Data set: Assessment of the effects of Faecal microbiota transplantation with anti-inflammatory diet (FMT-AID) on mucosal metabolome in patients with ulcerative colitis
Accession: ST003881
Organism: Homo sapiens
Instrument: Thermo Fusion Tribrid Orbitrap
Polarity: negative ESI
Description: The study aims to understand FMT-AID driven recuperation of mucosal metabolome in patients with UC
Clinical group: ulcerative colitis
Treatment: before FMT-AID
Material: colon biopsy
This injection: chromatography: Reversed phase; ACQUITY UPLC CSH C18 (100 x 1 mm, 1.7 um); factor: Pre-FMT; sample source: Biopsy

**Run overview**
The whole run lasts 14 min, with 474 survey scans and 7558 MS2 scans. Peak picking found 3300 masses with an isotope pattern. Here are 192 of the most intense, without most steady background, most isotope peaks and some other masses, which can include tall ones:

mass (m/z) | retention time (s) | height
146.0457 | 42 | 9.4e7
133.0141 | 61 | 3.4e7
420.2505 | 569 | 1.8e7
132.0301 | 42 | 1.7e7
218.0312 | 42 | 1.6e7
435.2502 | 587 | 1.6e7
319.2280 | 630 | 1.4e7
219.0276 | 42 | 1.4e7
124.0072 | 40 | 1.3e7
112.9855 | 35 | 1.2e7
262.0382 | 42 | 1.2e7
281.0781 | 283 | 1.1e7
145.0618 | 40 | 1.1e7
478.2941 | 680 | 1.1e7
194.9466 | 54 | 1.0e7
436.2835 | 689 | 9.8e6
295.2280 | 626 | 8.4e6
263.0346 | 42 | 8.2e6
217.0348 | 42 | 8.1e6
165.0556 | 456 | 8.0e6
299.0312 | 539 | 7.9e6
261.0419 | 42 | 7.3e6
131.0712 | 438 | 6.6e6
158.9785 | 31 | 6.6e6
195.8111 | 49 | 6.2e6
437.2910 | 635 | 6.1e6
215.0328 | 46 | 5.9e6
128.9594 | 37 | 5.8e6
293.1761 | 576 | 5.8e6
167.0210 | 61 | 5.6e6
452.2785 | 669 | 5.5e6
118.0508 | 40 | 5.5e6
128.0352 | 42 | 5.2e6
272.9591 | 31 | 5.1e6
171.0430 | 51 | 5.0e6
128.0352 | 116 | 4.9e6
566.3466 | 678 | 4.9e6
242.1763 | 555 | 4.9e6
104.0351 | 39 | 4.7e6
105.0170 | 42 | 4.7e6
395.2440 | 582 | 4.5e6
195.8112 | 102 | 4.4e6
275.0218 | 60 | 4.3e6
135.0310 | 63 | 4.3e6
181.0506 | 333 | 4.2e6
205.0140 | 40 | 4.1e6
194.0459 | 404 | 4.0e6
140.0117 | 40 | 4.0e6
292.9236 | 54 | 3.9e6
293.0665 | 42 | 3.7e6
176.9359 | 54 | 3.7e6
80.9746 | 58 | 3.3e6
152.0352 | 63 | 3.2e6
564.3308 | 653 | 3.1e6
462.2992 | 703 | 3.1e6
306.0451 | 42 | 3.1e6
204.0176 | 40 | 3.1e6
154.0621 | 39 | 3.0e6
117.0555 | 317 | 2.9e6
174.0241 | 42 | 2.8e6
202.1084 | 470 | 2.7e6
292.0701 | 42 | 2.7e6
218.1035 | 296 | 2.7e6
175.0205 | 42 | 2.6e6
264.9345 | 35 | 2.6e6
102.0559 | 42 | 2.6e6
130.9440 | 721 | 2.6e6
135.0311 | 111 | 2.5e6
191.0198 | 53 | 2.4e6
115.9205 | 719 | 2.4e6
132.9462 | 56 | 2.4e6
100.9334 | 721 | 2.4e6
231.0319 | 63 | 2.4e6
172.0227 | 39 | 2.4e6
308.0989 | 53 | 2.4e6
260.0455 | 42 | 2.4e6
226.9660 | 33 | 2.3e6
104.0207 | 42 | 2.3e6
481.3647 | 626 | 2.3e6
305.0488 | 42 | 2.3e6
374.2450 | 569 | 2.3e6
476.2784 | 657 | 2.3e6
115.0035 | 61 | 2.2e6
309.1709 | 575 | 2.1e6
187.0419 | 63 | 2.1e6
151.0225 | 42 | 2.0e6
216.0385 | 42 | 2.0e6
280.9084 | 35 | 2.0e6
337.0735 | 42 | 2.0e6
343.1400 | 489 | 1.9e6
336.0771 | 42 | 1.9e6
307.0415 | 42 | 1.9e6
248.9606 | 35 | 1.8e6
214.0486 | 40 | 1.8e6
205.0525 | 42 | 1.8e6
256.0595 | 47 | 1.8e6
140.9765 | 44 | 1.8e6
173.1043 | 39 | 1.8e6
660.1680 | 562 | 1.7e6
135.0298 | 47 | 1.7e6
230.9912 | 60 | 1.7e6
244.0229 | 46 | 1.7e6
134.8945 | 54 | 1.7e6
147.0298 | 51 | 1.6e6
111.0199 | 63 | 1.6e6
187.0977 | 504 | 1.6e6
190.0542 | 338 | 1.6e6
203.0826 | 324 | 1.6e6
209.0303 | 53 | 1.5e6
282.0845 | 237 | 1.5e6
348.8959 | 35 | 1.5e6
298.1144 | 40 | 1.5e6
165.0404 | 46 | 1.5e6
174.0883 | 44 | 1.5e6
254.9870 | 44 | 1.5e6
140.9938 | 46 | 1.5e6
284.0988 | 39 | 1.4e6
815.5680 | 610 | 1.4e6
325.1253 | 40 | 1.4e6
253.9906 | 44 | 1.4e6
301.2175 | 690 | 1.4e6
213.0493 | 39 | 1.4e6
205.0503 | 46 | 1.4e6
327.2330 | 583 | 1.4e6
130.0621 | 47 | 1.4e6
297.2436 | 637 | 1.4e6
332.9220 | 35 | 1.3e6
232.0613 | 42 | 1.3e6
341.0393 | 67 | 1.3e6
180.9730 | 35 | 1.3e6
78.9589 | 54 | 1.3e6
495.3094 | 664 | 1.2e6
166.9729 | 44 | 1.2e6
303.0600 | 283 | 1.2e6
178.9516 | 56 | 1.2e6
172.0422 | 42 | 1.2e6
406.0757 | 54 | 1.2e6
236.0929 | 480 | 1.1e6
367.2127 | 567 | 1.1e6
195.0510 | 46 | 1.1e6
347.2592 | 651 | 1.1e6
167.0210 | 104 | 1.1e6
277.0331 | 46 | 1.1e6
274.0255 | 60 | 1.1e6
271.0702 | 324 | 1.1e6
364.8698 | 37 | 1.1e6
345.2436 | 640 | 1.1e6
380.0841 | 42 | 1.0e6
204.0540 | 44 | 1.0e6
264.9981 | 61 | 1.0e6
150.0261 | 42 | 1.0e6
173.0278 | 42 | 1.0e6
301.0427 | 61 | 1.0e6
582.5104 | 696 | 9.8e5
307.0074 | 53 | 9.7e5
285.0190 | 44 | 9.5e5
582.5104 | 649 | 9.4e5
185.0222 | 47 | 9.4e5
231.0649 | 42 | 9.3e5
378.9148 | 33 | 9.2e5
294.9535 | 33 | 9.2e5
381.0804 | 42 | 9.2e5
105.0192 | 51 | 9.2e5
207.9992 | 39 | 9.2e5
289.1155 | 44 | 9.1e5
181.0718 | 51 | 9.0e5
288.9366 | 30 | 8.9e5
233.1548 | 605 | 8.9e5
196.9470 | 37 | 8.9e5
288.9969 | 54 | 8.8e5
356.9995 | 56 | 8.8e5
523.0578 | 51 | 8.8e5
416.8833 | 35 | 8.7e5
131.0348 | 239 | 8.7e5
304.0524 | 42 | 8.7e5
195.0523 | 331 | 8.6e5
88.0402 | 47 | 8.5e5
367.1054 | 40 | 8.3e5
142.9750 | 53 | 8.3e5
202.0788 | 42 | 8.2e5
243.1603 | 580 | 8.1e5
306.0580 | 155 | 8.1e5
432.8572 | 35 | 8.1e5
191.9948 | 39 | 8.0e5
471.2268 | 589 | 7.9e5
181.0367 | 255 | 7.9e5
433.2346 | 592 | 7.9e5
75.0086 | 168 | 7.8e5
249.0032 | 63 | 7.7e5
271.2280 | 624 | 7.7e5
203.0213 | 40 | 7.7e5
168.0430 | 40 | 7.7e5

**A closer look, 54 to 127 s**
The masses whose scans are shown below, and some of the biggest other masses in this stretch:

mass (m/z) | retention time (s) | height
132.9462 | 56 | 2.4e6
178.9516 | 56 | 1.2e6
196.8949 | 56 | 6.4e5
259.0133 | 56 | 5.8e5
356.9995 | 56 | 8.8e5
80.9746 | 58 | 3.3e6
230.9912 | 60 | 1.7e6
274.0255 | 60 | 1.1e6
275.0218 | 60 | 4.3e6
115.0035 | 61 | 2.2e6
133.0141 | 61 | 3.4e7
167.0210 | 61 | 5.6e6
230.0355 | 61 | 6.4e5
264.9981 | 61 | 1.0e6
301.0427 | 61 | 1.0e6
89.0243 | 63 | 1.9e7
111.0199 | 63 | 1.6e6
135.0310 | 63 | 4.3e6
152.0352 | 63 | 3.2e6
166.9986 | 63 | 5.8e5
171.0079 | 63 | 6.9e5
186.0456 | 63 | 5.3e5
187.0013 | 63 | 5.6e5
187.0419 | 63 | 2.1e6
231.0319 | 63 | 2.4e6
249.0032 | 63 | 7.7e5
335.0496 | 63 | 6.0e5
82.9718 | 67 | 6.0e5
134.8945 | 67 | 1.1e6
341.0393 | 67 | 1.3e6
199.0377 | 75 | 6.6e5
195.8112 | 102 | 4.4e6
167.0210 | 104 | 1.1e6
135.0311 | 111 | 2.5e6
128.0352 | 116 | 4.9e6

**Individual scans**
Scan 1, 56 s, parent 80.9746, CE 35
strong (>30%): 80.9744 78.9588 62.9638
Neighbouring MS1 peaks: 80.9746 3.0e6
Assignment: The ion is H2O3P-. May be an in-source fragment.

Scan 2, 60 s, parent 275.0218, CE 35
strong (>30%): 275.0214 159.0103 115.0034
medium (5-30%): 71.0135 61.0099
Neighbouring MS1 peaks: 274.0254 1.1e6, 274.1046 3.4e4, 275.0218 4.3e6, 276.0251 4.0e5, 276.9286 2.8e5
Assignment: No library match. No confident formula.

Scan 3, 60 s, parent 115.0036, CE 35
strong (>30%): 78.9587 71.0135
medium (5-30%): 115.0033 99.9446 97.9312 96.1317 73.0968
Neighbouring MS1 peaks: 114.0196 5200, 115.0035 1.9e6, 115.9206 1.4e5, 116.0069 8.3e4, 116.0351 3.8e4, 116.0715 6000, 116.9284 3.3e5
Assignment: Tentatively Fumaric acid, O=C(O)C=CC(=O)O (C4H4O4, [M-H]-). Likely class: Carboxylic acids and derivatives.
Possible structures for C4H4O4 [M-H]- (probability):
Fumaric acid, O=C(O)C=CC(=O)O (52%)
other (48%)
Fragment ions:
71.0135: C3H3O2- loss of CO2
115.0033: precursor

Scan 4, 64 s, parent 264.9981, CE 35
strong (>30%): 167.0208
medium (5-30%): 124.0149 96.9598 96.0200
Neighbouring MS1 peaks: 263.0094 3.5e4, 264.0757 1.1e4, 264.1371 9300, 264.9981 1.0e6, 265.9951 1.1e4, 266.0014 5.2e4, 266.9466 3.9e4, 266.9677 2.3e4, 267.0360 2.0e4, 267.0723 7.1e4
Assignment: Formula C5H7N4O7P ([M-H]-), rings plus double bonds: 5. No structure assigned.
Fragment ions:
96.0200: C3H2N3O-
124.0149: C4H2N3O2-
167.0208: C5H3N4O3- loss of H3PO4

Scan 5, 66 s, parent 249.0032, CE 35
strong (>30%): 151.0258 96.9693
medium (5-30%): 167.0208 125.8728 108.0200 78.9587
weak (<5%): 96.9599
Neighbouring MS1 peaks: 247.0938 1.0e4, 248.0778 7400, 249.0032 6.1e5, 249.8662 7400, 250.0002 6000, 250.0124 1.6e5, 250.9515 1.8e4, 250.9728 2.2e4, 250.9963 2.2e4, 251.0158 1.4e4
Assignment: Level 4: C5H7N4O6P | [M-H]-.
Fragment ions:
78.9587: O3P-
96.9693: H2O4P-
108.0200: C4H2N3O-
151.0258: C5H3N4O2- loss of H3PO4
167.0208: C5H3N4O3- loss of H3O3P

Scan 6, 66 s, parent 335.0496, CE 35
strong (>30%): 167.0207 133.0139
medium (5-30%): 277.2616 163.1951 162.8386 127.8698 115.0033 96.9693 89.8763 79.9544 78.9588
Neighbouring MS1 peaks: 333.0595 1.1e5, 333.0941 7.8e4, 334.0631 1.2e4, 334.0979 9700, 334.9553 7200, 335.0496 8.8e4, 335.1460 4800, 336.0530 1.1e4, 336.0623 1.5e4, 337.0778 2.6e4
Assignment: The ion is C10H7N8O6-. Another ion of the same compound would help confirm this.

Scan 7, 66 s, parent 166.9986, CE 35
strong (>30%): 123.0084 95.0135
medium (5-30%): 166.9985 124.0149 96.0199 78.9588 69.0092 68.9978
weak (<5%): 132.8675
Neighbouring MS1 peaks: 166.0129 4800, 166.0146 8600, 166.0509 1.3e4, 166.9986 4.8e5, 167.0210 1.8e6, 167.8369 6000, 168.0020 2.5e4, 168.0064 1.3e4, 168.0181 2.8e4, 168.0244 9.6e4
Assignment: Ion C7H3O5-, likely [M-H]- of C7H4O5; structure open.
Possible structures for C7H4O5 [M-H]- (probability):
O=C(O)C1=CC(=O)C(O)=CC1=O (in silico) (9%)
2-oxo-3-(5-oxofuran-2-ylidene)propanoic acid, O=C1C=CC(=CC(=O)C(=O)O)O1 (8%)
6-formyl-4-oxopyran-2-carboxylic acid, O=Cc1cc(=O)cc(C(=O)O)o1 (6%)
3-(2,5-dioxofuran-3-yl)prop-2-enoic acid, O=C(O)C=CC1=CC(=O)OC1=O (6%)
other (71%)
Fragment ions:
68.9978: C3HO2- loss of C4H2O3
95.0135: C5H3O2- loss of C2O3
166.9985: precursor

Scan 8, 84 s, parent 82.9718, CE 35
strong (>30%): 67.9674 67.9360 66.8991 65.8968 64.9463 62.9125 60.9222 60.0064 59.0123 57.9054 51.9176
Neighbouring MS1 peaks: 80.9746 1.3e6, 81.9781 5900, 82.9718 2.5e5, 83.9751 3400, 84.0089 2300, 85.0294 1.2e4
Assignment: Reads as inorganic or metal-containing ion.

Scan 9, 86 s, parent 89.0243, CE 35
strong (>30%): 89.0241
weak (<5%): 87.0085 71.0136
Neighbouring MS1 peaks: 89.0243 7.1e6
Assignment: Tentatively Lactic acid, CC(O)C(=O)O (C3H6O3, [M-H]-). A better scan would help confirm this.
Possible structures for C3H6O3 [M-H]- (probability):
Lactic acid, CC(O)C(=O)O (67%)
Dihydroxyacetone, O=C(CO)CO (7%)
other (26%)
Fragment ions:
71.0136: C3H3O2- loss of H2O
89.0241: precursor

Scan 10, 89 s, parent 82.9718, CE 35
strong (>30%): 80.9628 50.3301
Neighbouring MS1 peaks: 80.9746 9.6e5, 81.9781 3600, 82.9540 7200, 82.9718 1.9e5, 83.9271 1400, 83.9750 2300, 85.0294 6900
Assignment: Reads as inorganic or metal-containing ion. A better scan would help confirm this.

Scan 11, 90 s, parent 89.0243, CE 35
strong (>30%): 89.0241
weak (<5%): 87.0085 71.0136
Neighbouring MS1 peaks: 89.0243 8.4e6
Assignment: [M-H]- of C3H6O3, probably Lactic acid, CC(O)C(=O)O. A better scan would help confirm this.
Possible structures for C3H6O3 [M-H]- (probability):
Lactic acid, CC(O)C(=O)O (78%)
Dihydroxyacetone, O=C(CO)CO (5%)
other (17%)
Fragment ions:
71.0136: C3H3O2- loss of H2O
89.0241: precursor

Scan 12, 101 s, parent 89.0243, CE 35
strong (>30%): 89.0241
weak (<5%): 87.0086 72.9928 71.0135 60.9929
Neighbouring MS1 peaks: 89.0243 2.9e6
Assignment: Tentatively Lactic acid, CC(O)C(=O)O or a related isomer (C3H6O3, [M-H]-).
Possible structures for C3H6O3 [M-H]- (probability):
Lactic acid, CC(O)C(=O)O (43%)
Dihydroxyacetone, O=C(CO)CO (6%)
other (51%)
Fragment ions:
60.9929: CHO3- loss of C2H4
71.0135: C3H3O2- loss of H2O
72.9928: C2HO3- loss of CH4
89.0241: precursor

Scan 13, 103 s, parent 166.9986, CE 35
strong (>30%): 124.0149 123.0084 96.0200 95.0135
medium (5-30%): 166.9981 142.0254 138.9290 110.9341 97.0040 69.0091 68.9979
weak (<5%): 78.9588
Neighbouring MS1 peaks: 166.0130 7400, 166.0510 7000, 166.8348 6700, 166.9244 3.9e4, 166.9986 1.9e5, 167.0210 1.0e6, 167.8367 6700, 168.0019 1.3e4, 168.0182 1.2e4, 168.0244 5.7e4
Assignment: Ion C7H3O5-, likely [M-H]- of C7H4O5; structure open. The spectrum may be mixed.

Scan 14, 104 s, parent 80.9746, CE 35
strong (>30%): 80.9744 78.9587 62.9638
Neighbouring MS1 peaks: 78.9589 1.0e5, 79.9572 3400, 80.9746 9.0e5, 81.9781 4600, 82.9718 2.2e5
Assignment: The ion is H2O3P-. May be an in-source fragment.

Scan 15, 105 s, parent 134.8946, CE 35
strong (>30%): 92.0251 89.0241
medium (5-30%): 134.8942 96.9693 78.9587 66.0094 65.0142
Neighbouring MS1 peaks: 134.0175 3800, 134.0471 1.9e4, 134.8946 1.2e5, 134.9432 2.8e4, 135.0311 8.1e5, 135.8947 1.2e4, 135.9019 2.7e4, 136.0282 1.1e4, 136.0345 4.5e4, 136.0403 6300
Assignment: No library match. No confident formula. The spectrum may be mixed.

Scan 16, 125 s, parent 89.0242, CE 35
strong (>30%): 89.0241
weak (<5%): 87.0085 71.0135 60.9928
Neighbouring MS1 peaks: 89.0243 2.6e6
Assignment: [M-H]- of C3H6O3, probably Lactic acid, CC(O)C(=O)O.
Possible structures for C3H6O3 [M-H]- (probability):
Lactic acid, CC(O)C(=O)O (87%)
Dihydroxyacetone, O=C(CO)CO (6%)
other (7%)
Fragment ions:
60.9928: CHO3- loss of C2H4
71.0135: C3H3O2- loss of H2O
89.0241: precursor

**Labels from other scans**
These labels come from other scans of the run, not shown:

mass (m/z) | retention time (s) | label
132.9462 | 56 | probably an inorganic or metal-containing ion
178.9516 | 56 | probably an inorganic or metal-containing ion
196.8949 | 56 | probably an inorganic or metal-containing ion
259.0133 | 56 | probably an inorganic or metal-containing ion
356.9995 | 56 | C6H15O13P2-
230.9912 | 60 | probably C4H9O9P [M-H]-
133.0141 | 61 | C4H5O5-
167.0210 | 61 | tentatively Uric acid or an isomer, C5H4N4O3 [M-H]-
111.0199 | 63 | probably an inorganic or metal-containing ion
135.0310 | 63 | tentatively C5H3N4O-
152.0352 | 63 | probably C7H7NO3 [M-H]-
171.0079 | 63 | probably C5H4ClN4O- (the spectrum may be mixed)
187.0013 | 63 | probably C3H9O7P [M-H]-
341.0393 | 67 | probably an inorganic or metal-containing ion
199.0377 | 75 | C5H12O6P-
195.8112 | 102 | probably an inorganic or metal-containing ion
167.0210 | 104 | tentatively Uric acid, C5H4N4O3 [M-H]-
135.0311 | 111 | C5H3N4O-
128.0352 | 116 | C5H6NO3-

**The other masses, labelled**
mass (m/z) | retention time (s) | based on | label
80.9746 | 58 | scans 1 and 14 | probably H2O3P-
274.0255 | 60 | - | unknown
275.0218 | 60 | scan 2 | unknown
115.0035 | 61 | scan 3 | tentatively Fumaric acid, C4H4O4 [M-H]-
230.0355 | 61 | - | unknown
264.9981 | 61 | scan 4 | probably C5H7N4O7P [M-H]-
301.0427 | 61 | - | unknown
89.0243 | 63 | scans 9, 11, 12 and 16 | likely Lactic acid, C3H6O3 [M-H]-
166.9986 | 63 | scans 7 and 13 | probably C7H4O5 [M-H]-
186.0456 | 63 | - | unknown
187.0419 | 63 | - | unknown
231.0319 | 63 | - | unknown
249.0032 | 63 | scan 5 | probably C5H7N4O6P [M-H]-
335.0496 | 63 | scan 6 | probably C10H7N8O6-
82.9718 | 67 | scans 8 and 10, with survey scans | probably an isotope peak of 80.9746
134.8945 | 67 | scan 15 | unknown